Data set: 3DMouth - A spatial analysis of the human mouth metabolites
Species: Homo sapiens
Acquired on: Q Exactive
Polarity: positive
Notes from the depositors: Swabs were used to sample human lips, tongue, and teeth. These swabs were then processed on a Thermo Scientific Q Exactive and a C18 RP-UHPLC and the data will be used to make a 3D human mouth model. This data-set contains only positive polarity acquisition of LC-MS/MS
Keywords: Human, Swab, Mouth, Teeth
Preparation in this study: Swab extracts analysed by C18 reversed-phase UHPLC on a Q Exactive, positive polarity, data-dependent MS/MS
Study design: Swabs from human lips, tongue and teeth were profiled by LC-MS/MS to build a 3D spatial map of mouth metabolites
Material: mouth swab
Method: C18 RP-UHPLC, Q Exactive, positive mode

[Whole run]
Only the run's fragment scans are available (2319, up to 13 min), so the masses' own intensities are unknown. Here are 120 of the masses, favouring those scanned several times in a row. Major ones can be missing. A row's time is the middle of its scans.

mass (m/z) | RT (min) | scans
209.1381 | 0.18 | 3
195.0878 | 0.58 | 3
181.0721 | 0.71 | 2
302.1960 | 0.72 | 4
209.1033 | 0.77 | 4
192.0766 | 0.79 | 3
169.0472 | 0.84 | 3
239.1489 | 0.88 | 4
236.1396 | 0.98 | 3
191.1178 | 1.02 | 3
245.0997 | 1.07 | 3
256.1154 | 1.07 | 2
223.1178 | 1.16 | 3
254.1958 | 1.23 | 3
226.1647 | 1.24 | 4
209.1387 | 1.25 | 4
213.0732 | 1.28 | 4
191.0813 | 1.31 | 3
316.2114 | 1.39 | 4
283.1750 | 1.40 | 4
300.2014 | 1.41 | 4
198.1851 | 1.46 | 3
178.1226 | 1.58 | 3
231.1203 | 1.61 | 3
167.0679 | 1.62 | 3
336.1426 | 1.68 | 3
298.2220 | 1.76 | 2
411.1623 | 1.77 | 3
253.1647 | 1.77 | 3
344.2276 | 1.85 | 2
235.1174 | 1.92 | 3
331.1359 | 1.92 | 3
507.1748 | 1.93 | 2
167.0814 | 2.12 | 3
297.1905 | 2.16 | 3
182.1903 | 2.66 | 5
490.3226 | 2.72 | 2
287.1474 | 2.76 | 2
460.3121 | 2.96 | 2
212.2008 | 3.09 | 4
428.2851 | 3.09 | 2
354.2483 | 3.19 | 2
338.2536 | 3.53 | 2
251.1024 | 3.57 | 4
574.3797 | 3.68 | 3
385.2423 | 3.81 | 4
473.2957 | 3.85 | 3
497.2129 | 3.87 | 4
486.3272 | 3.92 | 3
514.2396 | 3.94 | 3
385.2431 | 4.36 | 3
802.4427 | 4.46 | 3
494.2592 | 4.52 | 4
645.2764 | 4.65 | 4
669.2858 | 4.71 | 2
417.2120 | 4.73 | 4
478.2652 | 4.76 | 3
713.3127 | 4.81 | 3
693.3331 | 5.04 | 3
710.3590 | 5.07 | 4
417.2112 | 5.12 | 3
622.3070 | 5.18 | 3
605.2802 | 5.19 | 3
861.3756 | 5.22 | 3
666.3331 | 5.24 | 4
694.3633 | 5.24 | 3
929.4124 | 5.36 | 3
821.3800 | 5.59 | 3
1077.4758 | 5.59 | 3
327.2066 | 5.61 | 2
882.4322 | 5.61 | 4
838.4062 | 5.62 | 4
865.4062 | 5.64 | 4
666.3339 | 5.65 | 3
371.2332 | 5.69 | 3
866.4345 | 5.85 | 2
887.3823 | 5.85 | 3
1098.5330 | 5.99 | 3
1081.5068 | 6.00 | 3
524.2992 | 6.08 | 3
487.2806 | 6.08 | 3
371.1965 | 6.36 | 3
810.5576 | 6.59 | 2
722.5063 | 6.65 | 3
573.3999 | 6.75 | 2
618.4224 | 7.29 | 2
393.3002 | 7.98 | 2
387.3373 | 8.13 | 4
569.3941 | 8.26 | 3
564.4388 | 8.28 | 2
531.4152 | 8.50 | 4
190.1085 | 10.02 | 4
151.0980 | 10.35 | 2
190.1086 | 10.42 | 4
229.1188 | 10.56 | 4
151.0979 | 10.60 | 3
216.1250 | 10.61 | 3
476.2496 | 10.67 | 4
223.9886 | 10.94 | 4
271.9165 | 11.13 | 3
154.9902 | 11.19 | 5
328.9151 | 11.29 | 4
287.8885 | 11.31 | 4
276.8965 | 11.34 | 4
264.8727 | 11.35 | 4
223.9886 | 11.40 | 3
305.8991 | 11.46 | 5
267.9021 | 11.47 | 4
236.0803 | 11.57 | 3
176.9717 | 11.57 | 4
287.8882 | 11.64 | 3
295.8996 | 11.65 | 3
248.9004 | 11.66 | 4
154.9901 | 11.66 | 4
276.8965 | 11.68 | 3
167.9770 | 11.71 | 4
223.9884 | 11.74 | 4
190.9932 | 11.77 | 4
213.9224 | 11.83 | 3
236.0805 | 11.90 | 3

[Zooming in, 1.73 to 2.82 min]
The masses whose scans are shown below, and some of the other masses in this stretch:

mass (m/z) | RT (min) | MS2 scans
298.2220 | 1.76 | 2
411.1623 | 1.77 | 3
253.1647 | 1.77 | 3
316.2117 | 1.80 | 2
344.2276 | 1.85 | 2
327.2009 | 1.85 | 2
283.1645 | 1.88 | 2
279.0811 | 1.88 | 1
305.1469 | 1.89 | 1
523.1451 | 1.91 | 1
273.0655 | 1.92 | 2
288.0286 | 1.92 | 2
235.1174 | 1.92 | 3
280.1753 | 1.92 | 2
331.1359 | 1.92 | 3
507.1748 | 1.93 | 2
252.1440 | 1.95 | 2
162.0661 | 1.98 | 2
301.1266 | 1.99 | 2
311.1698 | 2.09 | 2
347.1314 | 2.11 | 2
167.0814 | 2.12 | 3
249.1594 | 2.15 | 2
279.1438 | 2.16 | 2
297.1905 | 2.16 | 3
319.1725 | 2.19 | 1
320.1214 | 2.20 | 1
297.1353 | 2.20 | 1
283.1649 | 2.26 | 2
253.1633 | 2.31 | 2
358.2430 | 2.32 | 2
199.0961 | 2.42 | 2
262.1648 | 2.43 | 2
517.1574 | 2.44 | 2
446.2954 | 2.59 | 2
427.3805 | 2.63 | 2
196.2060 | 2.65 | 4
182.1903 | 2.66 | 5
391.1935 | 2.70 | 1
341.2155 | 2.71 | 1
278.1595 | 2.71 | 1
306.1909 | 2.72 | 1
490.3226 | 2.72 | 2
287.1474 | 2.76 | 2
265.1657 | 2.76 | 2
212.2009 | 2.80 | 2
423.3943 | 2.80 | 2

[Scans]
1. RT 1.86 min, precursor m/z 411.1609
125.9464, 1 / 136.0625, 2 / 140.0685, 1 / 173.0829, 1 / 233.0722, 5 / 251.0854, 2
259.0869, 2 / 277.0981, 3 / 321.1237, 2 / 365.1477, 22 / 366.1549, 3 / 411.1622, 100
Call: Ion formula probably C16H23N6O7+. A better scan would help confirm this.

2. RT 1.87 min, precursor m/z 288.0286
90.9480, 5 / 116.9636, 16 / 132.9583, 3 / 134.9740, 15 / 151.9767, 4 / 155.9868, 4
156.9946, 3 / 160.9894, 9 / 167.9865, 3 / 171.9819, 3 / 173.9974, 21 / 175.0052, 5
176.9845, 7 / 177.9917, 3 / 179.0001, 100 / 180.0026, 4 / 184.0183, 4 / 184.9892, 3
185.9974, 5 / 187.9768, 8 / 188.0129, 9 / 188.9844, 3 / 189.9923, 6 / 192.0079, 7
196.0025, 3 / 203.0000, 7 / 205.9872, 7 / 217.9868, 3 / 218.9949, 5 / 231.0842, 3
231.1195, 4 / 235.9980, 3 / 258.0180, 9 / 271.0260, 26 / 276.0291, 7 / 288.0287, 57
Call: Probably not a sample metabolite as such: iron adduct ion, FeC10H16O6+.

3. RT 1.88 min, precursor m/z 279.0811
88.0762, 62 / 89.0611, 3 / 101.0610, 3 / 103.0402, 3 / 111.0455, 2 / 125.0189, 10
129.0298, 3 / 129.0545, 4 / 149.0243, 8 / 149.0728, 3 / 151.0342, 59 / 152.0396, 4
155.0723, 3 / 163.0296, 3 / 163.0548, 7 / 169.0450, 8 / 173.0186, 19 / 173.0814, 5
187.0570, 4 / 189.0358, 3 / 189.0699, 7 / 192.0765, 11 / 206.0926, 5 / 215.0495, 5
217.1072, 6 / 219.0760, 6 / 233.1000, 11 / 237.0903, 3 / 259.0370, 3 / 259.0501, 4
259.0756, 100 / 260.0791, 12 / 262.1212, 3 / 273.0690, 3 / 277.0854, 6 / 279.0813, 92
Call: Mass differences fit HF to 259.0756. Small ions: 88.0762 C4H10NO+.

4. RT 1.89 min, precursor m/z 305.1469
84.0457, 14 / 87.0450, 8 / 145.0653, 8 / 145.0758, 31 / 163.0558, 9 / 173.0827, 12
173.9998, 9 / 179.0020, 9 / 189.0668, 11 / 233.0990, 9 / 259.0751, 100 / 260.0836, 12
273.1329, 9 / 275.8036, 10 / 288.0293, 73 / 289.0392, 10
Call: Small ions: 87.0450 C4H7O2+.

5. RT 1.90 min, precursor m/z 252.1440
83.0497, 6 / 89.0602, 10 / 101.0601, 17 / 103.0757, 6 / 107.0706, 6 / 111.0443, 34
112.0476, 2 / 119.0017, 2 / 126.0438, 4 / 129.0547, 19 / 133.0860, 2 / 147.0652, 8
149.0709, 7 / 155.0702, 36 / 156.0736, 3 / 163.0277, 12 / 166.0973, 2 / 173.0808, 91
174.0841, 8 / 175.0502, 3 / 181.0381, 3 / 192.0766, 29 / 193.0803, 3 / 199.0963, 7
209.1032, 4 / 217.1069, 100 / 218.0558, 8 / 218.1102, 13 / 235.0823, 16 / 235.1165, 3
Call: Tentatively 6-[2-(2-hydroxyethoxy)ethoxy]-6-oxohexanoic acid, O=C(O)CCCCC(=O)OCCOCCO or a related isomer (C10H18O6, [M+NH4]+).
Possible structures for C10H18O6 [M+NH4]+ (probability): 6-[2-(2-hydroxyethoxy)ethoxy]-6-oxohexanoic acid, O=C(O)CCCCC(=O)OCCOCCO: 0.41; bis(2-hydroxyethyl) hexanedioate, O=C(CCCCC(=O)OCCO)OCCO: 0.22; bis(2-hydroxyethyl) 3-methylpentanedioate, CC(CC(=O)OCCO)CC(=O)OCCO: 0.04; not listed: 0.33
Peak formulas, by exact mass: 83.0497 = C5H7O+; 89.0602 = C4H9O2+; 101.0601 = C5H9O2+; 103.0757 = C5H11O2+; 107.0706 = C4H11O3+; 111.0443 = C6H7O2+; 129.0547 = C6H9O3+; 147.0652 = C6H11O4+; 173.0808 = C8H13O4+; 199.0963 = C10H15O4+ (loss of 2 H2O + NH3); 209.1032 = C8H17O6+ (loss of C2H5N); 217.1069 = C10H17O5+ (loss of H2O + NH3)

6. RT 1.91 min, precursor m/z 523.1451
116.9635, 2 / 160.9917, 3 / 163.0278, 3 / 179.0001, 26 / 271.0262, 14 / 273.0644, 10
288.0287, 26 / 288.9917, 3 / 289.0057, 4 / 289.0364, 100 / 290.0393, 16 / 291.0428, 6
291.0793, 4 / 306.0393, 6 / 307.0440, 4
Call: Unknown.

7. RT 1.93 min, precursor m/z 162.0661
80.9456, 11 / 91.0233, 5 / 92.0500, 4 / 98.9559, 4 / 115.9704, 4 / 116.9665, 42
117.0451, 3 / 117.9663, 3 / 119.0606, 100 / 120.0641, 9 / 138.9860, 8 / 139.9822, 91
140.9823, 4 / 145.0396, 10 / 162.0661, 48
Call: C8H8N3O+; most likely C8H7N3O as [M+H]+. No structure assigned.

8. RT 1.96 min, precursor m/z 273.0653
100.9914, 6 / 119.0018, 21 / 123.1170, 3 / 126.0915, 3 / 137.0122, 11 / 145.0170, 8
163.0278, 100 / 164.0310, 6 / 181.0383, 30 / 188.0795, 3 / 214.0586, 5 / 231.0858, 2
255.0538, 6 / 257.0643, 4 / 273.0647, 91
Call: Ranked ion formulas (unconfirmed): C9H13N4O4S+, score 0.54. If right, neutral C9H12N4O4S, [M+H]+.

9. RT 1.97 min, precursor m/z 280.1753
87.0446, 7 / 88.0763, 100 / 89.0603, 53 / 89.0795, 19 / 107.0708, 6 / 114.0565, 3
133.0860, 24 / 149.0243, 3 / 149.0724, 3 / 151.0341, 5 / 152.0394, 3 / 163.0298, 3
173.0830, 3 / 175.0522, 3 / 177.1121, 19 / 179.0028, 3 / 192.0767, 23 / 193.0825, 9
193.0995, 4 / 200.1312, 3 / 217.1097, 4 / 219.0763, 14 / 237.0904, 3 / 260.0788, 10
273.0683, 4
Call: Ion formula probably C12H26NO6+. A better scan would help confirm this.
Peak formulas, by exact mass: 87.0446 = C4H7O2+; 89.0603 = C4H9O2+; 107.0708 = C4H11O3+; 177.1121 = C8H17O4+

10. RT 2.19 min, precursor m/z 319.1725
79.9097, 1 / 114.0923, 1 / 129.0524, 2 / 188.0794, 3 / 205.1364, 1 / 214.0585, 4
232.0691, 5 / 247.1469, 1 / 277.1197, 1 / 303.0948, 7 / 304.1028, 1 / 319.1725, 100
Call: Ion formula probably C13H28NaO7+. This ion alone may not settle the call.

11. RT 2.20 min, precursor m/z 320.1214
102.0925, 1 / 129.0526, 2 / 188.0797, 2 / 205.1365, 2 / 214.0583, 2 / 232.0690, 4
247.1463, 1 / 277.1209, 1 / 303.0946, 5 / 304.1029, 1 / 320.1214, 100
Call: C13H19N3NaO5+; most likely C13H19N3O5 as [M+Na]+. No structure assigned.
Peak formulas, by exact mass: 102.0925 = C5H12NO+; 129.0526 = C4H10NaO3+; 188.0797 = C8H11N3NaO+; 214.0583 = C9H9N3NaO2+; 232.0690 = C9H11N3NaO3+ (loss of C4H8O2); 303.0946 = C13H16N2NaO5+ (loss of NH3); 304.1029 = C13H17N2NaO5+•; 320.1214 = C13H19N3NaO5+ (precursor)

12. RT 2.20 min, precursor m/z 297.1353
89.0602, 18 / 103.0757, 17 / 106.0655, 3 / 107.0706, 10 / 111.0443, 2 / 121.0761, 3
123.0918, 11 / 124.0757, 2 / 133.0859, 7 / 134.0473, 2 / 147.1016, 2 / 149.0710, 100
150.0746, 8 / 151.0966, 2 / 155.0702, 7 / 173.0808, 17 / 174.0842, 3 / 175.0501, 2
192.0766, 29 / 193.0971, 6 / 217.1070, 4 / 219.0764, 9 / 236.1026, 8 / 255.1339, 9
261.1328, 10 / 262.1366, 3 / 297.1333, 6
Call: Ion formula probably C16H17N4O2+. This ion alone may not settle the call.
Peak formulas, by exact mass: 103.0757 = C5H11O2+; 123.0918 = C7H11N2+; 149.0710 = C8H9N2O+; 192.0766 = C9H10N3O2+; 193.0971 = C10H13N2O2+; 297.1333 = C16H17N4O2+ (precursor)

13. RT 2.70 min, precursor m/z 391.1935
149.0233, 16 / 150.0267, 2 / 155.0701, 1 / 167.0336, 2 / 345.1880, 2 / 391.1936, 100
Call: C16H32NaO9+; most likely C16H32O9 as [M+Na]+. No structure assigned. Class: Carboxylic acids and derivatives. This ion alone may not settle the call.
Peak formulas, by exact mass: 149.0233 = C8H5O3+; 167.0336 = C8H7O4+; 345.1880 = C15H30NaO7+ (loss of CH2O2); 391.1936 = C16H32NaO9+ (precursor)

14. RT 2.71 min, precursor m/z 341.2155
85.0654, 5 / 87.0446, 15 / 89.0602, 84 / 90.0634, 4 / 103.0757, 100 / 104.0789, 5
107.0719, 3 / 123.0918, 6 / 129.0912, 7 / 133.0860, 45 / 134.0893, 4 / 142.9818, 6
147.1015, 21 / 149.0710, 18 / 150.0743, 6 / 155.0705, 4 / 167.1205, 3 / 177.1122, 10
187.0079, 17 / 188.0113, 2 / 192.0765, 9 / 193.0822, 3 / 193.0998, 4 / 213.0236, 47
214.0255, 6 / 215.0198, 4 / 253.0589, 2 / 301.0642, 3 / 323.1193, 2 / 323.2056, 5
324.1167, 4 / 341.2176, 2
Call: C15H33O8+; most likely C15H32O8 as [M+H]+. No structure assigned. Class: Organooxygen compounds.
Possible structures for C15H32O8 [M+H]+ (probability): CC(O)COCCOCCOCCOCCOCCOCCO: 0.08; OCCCOCCOCCOCCOCCOCCOCCO: 0.05; COCCOCCOCCOCCOCCOCCOCCO: 0.04; not listed: 0.83
Peak formulas, by exact mass: 85.0654 = C5H9O+; 87.0446 = C4H7O2+; 89.0602 = C4H9O2+; 103.0757 = C5H11O2+; 129.0912 = C7H13O2+; 147.1015 = C7H15O3+; 177.1122 = C8H17O4+; 323.2056 = C15H31O7+ (loss of H2O); 341.2176 = C15H33O8+ (precursor)

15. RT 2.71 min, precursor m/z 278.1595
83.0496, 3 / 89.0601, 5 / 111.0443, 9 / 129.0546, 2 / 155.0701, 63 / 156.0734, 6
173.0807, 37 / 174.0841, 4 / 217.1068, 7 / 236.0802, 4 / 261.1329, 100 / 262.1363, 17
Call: Tentatively 1,4,7,10-tetraoxacyclohexadecane-11,16-dione, O=C1CCCCC(=O)OCCOCCOCCO1 (C12H20O6, [M+NH4]+).
Possible structures for C12H20O6 [M+NH4]+ (probability): 1,4,7,10-tetraoxacyclohexadecane-11,16-dione, O=C1CCCCC(=O)OCCOCCOCCO1: 0.61; not listed: 0.39
Peak formulas, by exact mass: 89.0601 = C4H9O2+; 111.0443 = C6H7O2+; 173.0807 = C8H13O4+; 217.1068 = C10H17O5+ (loss of C2H7NO); 261.1329 = C12H21O6+ (loss of NH3)

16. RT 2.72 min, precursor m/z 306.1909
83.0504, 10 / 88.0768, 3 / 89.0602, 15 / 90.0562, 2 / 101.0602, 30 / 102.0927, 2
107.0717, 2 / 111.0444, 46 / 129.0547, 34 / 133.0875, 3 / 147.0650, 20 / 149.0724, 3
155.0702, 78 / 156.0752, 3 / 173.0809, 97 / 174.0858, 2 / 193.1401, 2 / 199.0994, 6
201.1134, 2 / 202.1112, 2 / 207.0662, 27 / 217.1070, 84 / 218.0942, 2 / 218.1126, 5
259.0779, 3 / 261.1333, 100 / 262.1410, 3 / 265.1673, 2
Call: Ion formula probably C14H28NO6+. A better scan would help confirm this.
Peak formulas, by exact mass: 89.0602 = C4H9O2+; 101.0602 = C5H9O2+; 111.0444 = C6H7O2+; 129.0547 = C6H9O3+; 147.0650 = C6H11O4+; 173.0809 = C8H13O4+; 217.1070 = C10H17O5+ (loss of C4H11NO); 261.1333 = C12H21O6+ (loss of C2H7N)

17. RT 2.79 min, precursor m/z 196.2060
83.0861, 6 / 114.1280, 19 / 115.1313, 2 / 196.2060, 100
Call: Likely N,N-Dicyclohexylmethylamine, CN(C1CCCCC1)C1CCCCC1 (C13H25N, [M+H]+). Class: Organonitrogen compounds.
Possible structures for C13H25N [M+H]+ (probability): N,N-Dicyclohexylmethylamine, CN(C1CCCCC1)C1CCCCC1: 0.88; N-hept-6-enylcyclohexanamine, C=CCCCCCNC1CCCCC1: 0.05; not listed: 0.07
Peak formulas, by exact mass: 83.0861 = C6H11+ from *C1CCCCC1; 114.1280 = C7H16N+ from *N(C)C1CCCCC1; 196.2060 = C13H26N+ (precursor)

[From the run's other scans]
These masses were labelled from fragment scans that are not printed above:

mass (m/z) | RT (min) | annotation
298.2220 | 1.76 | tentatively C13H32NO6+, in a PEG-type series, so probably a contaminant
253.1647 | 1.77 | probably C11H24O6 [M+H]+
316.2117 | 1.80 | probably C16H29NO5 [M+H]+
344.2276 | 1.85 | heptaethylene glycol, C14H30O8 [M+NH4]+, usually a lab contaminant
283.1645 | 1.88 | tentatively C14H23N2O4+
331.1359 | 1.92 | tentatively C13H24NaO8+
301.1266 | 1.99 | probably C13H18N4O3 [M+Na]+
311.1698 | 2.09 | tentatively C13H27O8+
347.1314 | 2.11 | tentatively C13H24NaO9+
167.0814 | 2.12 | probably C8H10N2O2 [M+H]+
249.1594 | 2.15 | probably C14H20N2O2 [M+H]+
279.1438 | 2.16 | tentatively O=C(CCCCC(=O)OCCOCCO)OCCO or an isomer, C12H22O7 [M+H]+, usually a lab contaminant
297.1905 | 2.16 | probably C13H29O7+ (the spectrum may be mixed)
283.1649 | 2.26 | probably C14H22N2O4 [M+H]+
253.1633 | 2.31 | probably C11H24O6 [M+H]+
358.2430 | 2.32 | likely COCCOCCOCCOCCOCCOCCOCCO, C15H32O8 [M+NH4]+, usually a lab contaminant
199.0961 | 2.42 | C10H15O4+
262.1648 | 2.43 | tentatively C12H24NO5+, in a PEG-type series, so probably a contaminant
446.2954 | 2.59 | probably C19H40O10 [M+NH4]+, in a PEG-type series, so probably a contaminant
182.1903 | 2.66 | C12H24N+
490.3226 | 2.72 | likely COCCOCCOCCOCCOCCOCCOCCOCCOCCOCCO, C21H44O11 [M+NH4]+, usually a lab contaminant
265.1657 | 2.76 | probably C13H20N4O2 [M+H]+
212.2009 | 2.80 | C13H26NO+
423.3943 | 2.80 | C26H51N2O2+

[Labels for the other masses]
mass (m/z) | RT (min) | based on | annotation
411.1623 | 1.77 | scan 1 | tentatively C16H23N6O7+
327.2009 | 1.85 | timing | probably [M+H]+ of the molecule that gives 344.2276 (heptaethylene glycol), usually a lab contaminant
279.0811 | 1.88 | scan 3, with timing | probably [M+2Na-H]+ of the molecule that gives 252.1440 (C10H18O6), usually a lab contaminant
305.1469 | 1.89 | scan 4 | no label
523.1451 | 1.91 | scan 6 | no label
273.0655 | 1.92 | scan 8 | no label
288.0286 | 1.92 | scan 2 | probably an iron adduct ion
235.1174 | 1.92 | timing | probably [M+H]+ of the molecule that gives 252.1440 (C10H18O6), usually a lab contaminant
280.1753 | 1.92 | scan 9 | tentatively C12H26NO6+
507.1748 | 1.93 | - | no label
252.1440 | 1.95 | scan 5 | tentatively 6-[2-(2-hydroxyethoxy)ethoxy]-6-oxohexanoic acid or an isomer, C10H18O6 [M+NH4]+, usually a lab contaminant
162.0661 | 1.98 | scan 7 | probably C8H7N3O [M+H]+
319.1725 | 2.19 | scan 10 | tentatively C13H28NaO7+
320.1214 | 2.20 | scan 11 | probably C13H19N3O5 [M+Na]+
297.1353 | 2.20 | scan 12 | tentatively C16H17N4O2+
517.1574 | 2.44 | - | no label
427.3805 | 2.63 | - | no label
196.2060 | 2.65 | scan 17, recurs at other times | likely N,N-Dicyclohexylmethylamine, C13H25N [M+H]+, usually a lab contaminant (perhaps background, or a peak's tail)
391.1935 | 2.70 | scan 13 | probably C16H32O9 [M+Na]+
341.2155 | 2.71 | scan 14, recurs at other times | probably C15H32O8 [M+H]+ (perhaps background, or a peak's tail)
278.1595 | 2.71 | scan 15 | tentatively 1,4,7,10-tetraoxacyclohexadecane-11,16-dione, C12H20O6 [M+NH4]+, usually a lab contaminant
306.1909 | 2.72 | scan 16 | tentatively C14H28NO6+, in a PEG-type series, so probably a contaminant
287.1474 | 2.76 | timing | probably [M+Na]+ of the molecule that gives 265.1657 (C13H20N4O2)

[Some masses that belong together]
- At 1.85 min, 2 masses probably come from one molecule, heptaethylene glycol (C14H30O8), usually a lab contaminant: 344.2276 [M+NH4]+ and 327.2009 [M+H]+.
- At 1.95 min, 3 masses probably come from one molecule, tentatively 6-[2-(2-hydroxyethoxy)ethoxy]-6-oxohexanoic acid or an isomer (C10H18O6), usually a lab contaminant: 252.1440 [M+NH4]+, 235.1174 [M+H]+ and 279.0811 [M+2Na-H]+.
- At 2.76 min, 2 masses probably come from one molecule, C13H20N4O2: 265.1657 [M+H]+ and 287.1474 [M+Na]+.